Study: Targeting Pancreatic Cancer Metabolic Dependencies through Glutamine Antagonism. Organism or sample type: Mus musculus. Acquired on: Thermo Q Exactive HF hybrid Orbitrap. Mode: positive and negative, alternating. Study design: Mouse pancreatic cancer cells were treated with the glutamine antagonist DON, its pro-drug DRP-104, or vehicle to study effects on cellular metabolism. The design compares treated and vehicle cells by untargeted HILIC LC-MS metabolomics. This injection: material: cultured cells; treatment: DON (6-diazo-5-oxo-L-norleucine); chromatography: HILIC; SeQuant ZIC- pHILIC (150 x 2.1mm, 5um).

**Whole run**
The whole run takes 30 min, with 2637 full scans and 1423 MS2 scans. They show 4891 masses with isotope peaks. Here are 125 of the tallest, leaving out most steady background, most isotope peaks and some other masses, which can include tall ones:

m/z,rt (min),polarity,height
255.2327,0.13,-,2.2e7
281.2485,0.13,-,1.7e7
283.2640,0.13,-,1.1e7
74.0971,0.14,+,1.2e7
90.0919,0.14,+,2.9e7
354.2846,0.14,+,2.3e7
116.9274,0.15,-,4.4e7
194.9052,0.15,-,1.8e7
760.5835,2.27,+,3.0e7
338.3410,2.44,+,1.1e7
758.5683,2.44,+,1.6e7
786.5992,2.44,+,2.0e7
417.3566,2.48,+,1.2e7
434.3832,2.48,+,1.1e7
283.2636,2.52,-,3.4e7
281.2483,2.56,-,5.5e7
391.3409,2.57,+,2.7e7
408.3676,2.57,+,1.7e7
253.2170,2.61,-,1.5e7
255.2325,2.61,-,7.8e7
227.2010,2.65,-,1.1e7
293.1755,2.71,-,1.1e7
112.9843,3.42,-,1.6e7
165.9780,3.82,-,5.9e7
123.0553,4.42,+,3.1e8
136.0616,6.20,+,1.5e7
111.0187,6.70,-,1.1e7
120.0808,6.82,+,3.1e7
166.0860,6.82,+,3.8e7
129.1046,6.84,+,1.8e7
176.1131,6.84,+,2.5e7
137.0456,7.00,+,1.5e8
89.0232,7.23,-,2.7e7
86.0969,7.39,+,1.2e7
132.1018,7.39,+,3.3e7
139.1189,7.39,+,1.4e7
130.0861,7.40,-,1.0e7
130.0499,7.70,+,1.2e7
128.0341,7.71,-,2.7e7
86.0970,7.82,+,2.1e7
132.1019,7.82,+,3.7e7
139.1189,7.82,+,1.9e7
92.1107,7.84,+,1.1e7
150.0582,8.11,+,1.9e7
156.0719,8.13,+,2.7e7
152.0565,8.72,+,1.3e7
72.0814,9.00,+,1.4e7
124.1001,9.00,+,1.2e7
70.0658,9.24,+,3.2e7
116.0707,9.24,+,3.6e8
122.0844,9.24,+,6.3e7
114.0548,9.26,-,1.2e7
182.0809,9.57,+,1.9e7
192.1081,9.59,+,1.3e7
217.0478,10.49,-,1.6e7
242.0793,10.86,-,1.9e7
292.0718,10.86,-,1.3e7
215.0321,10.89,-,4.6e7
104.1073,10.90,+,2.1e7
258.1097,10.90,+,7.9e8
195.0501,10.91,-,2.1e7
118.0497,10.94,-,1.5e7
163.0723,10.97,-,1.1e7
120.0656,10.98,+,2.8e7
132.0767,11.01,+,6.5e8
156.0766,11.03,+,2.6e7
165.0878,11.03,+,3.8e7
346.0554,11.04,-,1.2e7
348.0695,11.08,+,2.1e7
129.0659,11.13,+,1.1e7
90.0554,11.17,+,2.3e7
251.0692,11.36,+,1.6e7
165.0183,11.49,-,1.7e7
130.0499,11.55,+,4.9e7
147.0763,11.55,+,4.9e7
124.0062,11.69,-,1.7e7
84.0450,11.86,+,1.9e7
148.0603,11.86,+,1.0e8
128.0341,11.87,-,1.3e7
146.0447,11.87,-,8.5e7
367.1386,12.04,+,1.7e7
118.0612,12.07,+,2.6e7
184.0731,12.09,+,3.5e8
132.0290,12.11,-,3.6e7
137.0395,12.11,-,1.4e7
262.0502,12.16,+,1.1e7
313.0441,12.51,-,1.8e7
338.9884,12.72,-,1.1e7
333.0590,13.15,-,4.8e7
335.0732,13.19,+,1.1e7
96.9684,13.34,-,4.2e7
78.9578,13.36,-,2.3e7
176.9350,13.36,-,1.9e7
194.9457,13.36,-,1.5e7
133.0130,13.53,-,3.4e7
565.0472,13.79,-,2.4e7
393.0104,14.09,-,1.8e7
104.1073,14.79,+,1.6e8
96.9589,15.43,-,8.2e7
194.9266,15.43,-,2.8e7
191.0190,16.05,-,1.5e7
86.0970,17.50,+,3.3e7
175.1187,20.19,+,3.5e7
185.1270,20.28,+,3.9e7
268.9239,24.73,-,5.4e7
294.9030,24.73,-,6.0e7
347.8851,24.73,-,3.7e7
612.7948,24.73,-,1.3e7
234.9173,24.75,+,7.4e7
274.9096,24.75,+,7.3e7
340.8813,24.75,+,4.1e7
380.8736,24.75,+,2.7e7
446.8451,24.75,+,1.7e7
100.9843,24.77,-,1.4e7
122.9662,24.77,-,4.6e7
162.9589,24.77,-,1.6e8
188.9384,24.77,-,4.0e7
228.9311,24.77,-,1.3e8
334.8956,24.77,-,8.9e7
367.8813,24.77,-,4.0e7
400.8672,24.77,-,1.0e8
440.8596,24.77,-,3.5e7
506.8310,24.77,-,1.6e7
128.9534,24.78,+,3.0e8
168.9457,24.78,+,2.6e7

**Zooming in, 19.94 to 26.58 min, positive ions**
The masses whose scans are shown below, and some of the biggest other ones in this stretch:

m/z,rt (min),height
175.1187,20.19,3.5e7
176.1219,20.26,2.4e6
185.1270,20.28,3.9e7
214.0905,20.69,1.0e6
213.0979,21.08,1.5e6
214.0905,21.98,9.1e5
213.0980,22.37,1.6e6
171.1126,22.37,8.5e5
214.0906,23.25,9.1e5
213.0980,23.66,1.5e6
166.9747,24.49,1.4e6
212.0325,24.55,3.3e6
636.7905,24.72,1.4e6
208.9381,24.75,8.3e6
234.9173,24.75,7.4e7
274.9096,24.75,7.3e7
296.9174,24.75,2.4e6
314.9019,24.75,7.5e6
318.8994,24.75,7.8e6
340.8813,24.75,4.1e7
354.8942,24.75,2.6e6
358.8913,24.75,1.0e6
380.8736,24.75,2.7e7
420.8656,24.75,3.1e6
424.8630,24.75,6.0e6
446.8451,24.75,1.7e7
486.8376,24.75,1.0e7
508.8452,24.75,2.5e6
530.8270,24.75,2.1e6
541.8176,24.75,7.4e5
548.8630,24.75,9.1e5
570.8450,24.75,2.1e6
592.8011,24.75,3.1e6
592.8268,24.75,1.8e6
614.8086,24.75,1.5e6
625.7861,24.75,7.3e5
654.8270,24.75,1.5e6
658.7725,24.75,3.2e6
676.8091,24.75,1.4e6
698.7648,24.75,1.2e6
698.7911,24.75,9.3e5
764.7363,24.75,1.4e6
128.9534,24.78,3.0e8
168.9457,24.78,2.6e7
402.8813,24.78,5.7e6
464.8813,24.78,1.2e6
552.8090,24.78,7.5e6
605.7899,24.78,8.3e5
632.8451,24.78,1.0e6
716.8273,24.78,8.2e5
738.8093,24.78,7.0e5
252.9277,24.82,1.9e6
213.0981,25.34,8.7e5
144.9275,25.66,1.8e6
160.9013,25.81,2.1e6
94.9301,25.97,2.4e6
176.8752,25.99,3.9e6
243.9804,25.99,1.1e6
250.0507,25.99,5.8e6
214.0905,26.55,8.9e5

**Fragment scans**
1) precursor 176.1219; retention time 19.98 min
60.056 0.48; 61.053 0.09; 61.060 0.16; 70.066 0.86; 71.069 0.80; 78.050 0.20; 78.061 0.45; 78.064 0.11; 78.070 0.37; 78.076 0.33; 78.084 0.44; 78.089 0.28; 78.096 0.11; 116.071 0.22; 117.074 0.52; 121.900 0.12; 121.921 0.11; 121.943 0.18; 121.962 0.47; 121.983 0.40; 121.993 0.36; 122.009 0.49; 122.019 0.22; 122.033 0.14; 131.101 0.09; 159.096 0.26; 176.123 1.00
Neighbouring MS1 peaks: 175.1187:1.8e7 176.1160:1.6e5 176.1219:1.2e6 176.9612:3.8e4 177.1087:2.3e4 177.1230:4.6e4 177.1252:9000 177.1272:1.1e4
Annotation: Neutral losses: NH3 to 159.096, CH3NO to 131.101. Small ions: 70.066 C4H8N+. No formula scored well. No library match.

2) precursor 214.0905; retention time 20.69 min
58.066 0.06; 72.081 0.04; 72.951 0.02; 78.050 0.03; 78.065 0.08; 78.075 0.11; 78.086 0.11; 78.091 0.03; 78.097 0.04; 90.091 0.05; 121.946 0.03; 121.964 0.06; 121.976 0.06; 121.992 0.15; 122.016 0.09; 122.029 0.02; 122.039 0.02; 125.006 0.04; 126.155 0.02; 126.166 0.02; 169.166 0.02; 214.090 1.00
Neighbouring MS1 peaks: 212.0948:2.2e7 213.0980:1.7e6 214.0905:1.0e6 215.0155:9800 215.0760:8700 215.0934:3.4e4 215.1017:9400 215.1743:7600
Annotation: Small ions: 90.091 C4H12NO+, 72.081 C4H10N+, 58.066 C3H8N+. No formula scored well. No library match.

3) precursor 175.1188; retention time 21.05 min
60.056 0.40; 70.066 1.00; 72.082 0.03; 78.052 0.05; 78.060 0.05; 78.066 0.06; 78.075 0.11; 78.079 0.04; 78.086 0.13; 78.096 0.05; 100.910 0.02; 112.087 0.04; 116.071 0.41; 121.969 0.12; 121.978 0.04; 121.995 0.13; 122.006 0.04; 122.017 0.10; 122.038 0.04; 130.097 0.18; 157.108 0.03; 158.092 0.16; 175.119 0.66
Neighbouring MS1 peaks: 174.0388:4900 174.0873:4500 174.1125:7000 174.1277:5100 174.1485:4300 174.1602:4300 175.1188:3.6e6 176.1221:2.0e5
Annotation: [M+H]+ of C6H14N4O2; best candidate, uncertain: Arginine, NC(N)=NCCCC(N)C(=O)O. This scan alone may not settle the call. Estimated probability 0.54.
Chance of each structure for C6H14N4O2 [M+H]+: Arginine, NC(N)=NCCCC(N)C(=O)O (0.54); not listed (0.46)
Peak assignments: 70.066 C4H8N+; 116.071 C5H10NO2+ loss of CH5N3; 130.097 C5H12N3O+ loss of CH3NO; 158.092 C6H12N3O2+ loss of NH3; 175.119 C6H15N4O2+ (precursor)

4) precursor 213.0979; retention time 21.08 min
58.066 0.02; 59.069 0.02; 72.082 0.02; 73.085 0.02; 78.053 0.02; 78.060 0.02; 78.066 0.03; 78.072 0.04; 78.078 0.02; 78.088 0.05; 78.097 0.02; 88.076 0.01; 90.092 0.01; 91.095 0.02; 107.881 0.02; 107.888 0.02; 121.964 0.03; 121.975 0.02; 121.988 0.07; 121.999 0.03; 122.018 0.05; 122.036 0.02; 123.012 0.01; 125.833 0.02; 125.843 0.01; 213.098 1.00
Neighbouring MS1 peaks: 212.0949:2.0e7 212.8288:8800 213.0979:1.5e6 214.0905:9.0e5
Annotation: Neutral losses: C3H9NO2 to 122.036. Small ions: 122.036 C5H4N3O+, 90.092 C4H12NO+, 88.076 C4H10NO+, 72.082 C4H10N+, 58.066 C3H8N+. No formula scored well. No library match.

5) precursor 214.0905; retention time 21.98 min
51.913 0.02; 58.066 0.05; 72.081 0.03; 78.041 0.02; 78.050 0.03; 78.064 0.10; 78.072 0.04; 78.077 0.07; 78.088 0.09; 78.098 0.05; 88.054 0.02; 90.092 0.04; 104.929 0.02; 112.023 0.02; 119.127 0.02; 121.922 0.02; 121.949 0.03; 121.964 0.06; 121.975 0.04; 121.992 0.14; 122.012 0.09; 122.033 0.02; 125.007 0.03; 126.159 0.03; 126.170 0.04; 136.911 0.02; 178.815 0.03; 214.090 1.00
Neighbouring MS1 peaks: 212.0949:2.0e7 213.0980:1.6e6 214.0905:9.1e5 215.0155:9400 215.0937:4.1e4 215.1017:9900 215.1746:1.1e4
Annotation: Small ions: 90.092 C4H12NO+, 72.081 C4H10N+, 58.066 C3H8N+. No formula scored well. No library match.

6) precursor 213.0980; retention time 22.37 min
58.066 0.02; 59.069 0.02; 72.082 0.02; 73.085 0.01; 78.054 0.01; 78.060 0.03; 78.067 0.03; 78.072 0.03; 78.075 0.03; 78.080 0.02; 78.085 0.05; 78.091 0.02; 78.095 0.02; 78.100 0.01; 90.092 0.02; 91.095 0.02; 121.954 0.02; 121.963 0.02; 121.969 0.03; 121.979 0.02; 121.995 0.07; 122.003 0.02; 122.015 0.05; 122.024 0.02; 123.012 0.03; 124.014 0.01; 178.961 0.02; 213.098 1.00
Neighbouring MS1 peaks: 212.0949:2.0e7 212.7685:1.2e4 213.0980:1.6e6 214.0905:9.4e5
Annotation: Best ion formula, uncertain: C7H18NO4S+. What was isolated is the M+1 isotope of that ion.

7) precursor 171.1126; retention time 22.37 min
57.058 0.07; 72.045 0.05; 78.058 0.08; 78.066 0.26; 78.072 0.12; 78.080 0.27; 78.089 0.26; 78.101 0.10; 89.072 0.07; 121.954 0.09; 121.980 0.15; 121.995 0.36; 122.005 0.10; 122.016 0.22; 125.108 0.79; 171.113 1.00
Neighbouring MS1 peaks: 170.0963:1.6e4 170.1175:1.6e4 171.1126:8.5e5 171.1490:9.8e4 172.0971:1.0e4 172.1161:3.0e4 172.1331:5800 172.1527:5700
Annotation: The ion is C8H15N2O2+.

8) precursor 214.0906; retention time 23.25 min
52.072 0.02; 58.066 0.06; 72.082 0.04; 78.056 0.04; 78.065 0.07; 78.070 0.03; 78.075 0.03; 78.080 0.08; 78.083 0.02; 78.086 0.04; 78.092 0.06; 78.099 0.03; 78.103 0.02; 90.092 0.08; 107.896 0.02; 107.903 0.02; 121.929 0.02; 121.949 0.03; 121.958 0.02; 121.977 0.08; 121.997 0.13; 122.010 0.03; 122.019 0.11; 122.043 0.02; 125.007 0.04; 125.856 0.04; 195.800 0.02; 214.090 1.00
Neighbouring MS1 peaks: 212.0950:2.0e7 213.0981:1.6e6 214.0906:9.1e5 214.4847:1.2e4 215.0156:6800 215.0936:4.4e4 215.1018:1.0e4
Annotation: Best ion formula, uncertain: C7H18NO4S+. What was isolated is the M+2 isotope of that ion.

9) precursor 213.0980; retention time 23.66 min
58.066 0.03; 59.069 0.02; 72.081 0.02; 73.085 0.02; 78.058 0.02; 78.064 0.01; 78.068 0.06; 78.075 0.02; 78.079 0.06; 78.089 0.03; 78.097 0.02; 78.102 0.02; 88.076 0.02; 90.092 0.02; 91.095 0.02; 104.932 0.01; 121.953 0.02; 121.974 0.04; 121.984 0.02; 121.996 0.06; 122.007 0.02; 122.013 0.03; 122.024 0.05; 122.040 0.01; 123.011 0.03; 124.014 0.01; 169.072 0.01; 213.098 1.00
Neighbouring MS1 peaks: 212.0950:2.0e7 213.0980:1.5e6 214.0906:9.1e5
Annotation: Small ions: 90.092 C4H12NO+, 88.076 C4H10NO+, 72.081 C4H10N+, 58.066 C3H8N+. No formula scored well. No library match.

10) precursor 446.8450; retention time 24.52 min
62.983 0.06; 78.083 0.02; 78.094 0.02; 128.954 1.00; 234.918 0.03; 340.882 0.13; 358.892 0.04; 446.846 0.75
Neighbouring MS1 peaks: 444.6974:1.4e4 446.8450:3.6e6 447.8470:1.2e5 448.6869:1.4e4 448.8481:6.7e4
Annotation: Likely inorganic or metal-containing ion. Estimated probability 0.80.

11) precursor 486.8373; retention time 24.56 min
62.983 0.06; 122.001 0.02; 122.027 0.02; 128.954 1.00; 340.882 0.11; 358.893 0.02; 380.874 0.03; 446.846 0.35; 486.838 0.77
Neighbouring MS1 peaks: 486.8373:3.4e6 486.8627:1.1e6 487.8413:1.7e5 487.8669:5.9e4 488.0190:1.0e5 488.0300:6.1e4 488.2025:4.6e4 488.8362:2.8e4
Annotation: Likely inorganic or metal-containing ion. Estimated probability 0.80.

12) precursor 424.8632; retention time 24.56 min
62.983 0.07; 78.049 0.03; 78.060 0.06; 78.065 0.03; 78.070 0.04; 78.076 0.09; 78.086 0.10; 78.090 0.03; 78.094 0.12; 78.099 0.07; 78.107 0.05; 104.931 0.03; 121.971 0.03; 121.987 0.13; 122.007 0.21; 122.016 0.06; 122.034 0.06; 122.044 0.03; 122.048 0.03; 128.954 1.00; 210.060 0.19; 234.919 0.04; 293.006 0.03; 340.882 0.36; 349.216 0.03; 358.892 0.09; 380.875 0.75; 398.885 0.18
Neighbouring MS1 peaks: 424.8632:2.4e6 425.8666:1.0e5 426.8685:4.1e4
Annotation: Likely inorganic or metal-containing ion. Estimated probability 0.80.

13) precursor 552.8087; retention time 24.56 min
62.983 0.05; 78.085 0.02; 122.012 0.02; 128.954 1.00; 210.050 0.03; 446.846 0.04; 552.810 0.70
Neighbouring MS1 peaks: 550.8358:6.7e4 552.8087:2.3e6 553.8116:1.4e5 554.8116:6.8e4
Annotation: Likely inorganic or metal-containing ion. Estimated probability 0.80.

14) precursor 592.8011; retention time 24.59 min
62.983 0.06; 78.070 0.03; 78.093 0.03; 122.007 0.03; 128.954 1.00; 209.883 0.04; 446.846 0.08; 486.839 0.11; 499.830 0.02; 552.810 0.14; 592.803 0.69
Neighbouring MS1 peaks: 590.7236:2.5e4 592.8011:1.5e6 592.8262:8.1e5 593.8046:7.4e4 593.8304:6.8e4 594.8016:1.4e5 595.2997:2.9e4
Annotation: Likely inorganic or metal-containing ion. Estimated probability 0.80.

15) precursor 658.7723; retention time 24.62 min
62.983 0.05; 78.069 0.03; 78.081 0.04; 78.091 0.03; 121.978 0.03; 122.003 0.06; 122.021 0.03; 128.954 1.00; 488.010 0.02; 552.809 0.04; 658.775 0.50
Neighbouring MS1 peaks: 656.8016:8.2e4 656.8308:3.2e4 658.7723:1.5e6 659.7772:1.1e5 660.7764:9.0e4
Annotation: Likely inorganic or metal-containing ion. Estimated probability 0.80.

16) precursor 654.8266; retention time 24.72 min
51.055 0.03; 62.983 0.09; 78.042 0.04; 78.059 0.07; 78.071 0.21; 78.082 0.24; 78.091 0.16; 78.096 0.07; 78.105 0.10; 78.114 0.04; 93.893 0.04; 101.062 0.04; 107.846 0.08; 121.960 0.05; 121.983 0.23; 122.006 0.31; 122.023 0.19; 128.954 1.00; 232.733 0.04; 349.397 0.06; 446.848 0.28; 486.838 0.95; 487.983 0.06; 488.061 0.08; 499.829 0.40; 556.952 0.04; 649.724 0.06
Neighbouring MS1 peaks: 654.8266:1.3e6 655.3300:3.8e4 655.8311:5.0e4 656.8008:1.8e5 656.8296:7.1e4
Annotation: Likely inorganic or metal-containing ion. Estimated probability 0.80.

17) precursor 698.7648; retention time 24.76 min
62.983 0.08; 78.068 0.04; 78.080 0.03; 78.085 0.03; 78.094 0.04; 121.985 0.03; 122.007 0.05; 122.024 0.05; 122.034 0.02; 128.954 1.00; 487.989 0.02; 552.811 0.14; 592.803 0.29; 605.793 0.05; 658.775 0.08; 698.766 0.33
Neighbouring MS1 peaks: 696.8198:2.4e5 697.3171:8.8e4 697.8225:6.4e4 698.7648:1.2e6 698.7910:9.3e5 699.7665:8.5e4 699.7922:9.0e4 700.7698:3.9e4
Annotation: Likely inorganic or metal-containing ion. Estimated probability 0.80.

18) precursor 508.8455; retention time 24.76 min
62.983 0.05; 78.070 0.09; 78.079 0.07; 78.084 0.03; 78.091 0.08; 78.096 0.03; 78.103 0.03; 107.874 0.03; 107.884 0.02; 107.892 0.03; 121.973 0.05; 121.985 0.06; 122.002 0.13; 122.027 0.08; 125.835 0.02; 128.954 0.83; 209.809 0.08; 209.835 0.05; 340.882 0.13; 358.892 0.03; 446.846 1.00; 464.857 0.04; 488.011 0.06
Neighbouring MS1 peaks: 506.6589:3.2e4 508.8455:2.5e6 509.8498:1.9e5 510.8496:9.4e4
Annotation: Likely inorganic or metal-containing ion. Estimated probability 0.80.

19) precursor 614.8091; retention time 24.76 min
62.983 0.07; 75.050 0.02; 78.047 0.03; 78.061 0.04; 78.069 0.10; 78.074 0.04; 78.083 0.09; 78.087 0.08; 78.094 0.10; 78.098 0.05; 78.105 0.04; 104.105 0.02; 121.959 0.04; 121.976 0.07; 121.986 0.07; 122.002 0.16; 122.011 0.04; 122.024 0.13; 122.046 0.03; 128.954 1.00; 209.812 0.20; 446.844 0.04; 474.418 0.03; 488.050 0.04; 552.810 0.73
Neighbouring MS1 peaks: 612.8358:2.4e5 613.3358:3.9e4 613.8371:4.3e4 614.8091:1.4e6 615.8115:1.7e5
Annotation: Likely inorganic or metal-containing ion. This scan alone may not settle the call. Estimated probability 0.78.

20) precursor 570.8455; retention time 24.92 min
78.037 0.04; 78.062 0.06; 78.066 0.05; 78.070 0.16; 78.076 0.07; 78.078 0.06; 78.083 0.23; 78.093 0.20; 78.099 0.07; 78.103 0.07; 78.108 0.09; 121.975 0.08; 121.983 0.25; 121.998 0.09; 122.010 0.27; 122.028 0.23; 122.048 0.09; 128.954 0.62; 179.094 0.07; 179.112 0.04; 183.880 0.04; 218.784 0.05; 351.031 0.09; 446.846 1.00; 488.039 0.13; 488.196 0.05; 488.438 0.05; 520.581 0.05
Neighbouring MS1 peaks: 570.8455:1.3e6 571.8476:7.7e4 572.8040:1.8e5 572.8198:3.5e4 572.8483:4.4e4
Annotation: Likely inorganic or metal-containing ion. This scan alone may not settle the call. Estimated probability 0.78.

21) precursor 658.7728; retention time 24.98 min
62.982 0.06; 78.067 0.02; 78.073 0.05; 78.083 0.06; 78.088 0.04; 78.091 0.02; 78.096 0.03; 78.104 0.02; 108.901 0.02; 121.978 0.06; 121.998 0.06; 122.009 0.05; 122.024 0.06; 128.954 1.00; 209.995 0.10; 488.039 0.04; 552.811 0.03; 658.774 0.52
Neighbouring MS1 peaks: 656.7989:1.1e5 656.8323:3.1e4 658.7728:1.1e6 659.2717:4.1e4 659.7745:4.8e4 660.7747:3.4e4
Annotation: Likely inorganic or metal-containing ion. Estimated probability 0.80.

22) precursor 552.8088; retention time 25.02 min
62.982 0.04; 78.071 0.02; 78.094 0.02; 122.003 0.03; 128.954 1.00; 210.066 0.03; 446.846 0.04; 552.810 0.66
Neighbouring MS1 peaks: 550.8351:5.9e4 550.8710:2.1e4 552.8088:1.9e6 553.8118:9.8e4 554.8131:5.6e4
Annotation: Likely inorganic or metal-containing ion. Estimated probability 0.80.

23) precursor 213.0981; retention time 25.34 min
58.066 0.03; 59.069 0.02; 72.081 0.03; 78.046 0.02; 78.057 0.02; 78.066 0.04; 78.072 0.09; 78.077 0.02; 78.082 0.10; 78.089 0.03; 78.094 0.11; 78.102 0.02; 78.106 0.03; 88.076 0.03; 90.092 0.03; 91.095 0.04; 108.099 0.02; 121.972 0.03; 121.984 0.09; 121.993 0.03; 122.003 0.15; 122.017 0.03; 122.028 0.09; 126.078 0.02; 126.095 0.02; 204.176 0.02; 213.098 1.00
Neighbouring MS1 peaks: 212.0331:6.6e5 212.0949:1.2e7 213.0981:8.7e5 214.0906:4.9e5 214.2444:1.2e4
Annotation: Small ions: 90.092 C4H12NO+, 88.076 C4H10NO+, 72.081 C4H10N+, 58.066 C3H8N+. No formula scored well. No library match.

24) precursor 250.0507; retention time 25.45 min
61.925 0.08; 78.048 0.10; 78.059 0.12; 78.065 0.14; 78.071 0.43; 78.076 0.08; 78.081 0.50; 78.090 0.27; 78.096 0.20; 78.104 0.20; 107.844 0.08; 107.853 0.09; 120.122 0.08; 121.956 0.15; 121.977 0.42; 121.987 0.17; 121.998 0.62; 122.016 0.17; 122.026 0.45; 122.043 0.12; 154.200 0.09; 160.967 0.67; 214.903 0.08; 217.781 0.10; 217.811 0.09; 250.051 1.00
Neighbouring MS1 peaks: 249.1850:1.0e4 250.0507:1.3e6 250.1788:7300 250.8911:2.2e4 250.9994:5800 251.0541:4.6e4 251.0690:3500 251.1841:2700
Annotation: Likely inorganic or metal-containing ion. This scan alone may not settle the call. Estimated probability 0.78.

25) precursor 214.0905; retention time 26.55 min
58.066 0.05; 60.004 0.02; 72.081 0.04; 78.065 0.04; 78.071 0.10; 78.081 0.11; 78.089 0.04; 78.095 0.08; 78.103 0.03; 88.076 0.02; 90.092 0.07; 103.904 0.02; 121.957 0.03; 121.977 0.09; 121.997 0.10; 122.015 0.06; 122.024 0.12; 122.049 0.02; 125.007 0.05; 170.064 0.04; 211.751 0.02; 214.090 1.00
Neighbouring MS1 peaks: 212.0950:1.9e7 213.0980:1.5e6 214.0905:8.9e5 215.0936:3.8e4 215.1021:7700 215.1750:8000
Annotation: Small ions: 90.092 C4H12NO+, 88.076 C4H10NO+, 72.081 C4H10N+, 58.066 C3H8N+. No formula scored well. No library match.

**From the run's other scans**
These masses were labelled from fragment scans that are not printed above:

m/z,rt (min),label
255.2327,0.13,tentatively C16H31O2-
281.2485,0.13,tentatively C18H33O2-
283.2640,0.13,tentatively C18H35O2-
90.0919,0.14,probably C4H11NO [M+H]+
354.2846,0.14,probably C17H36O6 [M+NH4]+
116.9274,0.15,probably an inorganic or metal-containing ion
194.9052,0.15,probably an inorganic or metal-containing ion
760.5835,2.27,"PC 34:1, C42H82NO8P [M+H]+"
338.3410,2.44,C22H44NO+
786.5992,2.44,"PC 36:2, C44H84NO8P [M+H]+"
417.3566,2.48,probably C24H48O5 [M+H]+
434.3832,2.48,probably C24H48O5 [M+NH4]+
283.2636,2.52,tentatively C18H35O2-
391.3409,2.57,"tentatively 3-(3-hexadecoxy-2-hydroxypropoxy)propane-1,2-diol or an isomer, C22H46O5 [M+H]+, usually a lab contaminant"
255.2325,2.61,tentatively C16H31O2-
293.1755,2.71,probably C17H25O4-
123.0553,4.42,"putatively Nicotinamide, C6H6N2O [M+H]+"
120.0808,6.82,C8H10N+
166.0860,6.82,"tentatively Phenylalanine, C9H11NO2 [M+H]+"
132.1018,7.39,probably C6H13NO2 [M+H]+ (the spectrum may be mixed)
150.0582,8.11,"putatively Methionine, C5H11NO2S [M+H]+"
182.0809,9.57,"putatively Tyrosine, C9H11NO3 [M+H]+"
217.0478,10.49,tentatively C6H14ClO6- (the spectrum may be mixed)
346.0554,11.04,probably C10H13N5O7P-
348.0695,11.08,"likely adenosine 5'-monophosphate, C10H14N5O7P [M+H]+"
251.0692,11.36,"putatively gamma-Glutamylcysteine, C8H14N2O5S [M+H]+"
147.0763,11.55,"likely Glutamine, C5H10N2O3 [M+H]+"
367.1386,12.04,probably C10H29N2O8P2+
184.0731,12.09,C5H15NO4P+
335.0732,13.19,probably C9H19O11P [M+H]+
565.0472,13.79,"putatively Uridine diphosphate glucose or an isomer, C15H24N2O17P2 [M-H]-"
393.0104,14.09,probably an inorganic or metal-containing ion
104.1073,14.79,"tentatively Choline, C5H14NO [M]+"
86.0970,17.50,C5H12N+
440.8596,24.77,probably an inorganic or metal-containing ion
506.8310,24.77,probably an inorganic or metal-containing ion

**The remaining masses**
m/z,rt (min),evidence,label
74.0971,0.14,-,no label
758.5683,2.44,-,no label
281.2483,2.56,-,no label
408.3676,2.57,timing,"probably [M+NH4]+ of the molecule that gives 391.3409 (C22H46O5), usually a lab contaminant"
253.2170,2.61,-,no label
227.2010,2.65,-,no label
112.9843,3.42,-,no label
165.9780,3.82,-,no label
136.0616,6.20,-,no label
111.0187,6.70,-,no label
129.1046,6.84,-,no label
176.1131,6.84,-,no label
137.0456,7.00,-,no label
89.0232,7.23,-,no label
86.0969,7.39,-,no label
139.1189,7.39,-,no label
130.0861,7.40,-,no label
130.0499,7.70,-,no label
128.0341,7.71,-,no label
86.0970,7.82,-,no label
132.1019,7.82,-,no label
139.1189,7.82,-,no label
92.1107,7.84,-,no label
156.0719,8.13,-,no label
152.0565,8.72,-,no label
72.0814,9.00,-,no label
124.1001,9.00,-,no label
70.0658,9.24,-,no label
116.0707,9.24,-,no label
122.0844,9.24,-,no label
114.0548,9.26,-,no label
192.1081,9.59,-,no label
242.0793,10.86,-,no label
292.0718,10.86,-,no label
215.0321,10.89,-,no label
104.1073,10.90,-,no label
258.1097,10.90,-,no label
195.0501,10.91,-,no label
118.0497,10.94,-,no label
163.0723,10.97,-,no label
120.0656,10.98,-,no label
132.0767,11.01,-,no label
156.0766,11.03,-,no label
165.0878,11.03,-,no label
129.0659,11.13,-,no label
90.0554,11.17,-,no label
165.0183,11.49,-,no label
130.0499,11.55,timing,probably [M+H-NH3]+ of the molecule that gives 147.0763 (likely Glutamine)
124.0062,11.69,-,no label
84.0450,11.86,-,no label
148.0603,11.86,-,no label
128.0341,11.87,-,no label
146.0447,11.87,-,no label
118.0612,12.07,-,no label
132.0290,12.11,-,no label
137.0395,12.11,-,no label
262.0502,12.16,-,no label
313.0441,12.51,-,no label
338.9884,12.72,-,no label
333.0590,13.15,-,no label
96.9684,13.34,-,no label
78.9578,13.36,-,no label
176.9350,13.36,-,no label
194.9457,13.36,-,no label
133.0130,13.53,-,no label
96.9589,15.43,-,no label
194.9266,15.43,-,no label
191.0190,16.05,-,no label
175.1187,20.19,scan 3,"tentatively Arginine, C6H14N4O2 [M+H]+"
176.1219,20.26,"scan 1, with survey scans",probably an isotope peak of 175.1187
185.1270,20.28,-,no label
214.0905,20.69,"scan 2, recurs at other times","no label (perhaps background, or a peak's tail)"
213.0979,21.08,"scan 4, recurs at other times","no label (perhaps background, or a peak's tail)"
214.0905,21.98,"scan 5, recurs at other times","no label (perhaps background, or a peak's tail)"
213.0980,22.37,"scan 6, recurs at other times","perhaps an isotope peak of C7H18NO4S+ (perhaps background, or a peak's tail)"
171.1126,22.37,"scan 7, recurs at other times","probably C8H15N2O2+ (perhaps background, or a peak's tail)"
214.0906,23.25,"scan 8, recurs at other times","perhaps an isotope peak of C7H18NO4S+ (perhaps background, or a peak's tail)"
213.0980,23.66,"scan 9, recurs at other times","no label (perhaps background, or a peak's tail)"
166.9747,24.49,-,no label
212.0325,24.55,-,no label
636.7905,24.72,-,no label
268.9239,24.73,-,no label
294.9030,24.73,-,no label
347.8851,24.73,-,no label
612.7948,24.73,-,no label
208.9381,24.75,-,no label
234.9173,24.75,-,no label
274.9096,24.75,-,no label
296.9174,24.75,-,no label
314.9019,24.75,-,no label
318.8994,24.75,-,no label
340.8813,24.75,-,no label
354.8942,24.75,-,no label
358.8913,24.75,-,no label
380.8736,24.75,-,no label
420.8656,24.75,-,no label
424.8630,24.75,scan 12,probably an inorganic or metal-containing ion
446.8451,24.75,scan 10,probably an inorganic or metal-containing ion
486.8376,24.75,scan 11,probably an inorganic or metal-containing ion
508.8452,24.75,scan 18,probably an inorganic or metal-containing ion
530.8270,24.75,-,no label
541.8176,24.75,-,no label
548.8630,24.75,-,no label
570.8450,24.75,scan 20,probably an inorganic or metal-containing ion
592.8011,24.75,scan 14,probably an inorganic or metal-containing ion
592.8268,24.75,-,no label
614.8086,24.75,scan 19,probably an inorganic or metal-containing ion
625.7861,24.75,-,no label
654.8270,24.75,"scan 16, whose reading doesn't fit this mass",no label
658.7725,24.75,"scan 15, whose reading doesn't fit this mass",no label
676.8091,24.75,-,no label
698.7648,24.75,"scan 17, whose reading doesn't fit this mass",no label
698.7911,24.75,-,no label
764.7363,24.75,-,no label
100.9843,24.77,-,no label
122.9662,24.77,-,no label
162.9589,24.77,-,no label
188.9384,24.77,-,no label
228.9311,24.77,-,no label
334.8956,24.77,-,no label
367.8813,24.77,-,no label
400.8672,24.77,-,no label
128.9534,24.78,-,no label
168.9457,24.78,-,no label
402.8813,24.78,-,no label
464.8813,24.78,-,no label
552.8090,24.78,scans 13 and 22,probably an inorganic or metal-containing ion
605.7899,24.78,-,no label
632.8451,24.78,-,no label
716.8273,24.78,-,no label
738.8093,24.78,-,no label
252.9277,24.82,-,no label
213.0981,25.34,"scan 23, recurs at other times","no label (perhaps background, or a peak's tail)"
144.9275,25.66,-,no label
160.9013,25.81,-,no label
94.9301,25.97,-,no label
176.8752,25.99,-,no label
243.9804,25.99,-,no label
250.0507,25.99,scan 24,probably an inorganic or metal-containing ion
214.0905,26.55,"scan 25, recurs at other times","no label (perhaps background, or a peak's tail)"

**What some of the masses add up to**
- At 2.57 min, 2 masses probably come from one molecule, tentatively 3-(3-hexadecoxy-2-hydroxypropoxy)propane-1,2-diol or an isomer (C22H46O5), usually a lab contaminant: 391.3409 [M+H]+ and 408.3676 [M+NH4]+.
- At 11.55 min, 2 masses probably come from one molecule, likely Glutamine (C5H10N2O3): 147.0763 [M+H]+ and 130.0499 [M+H-NH3]+.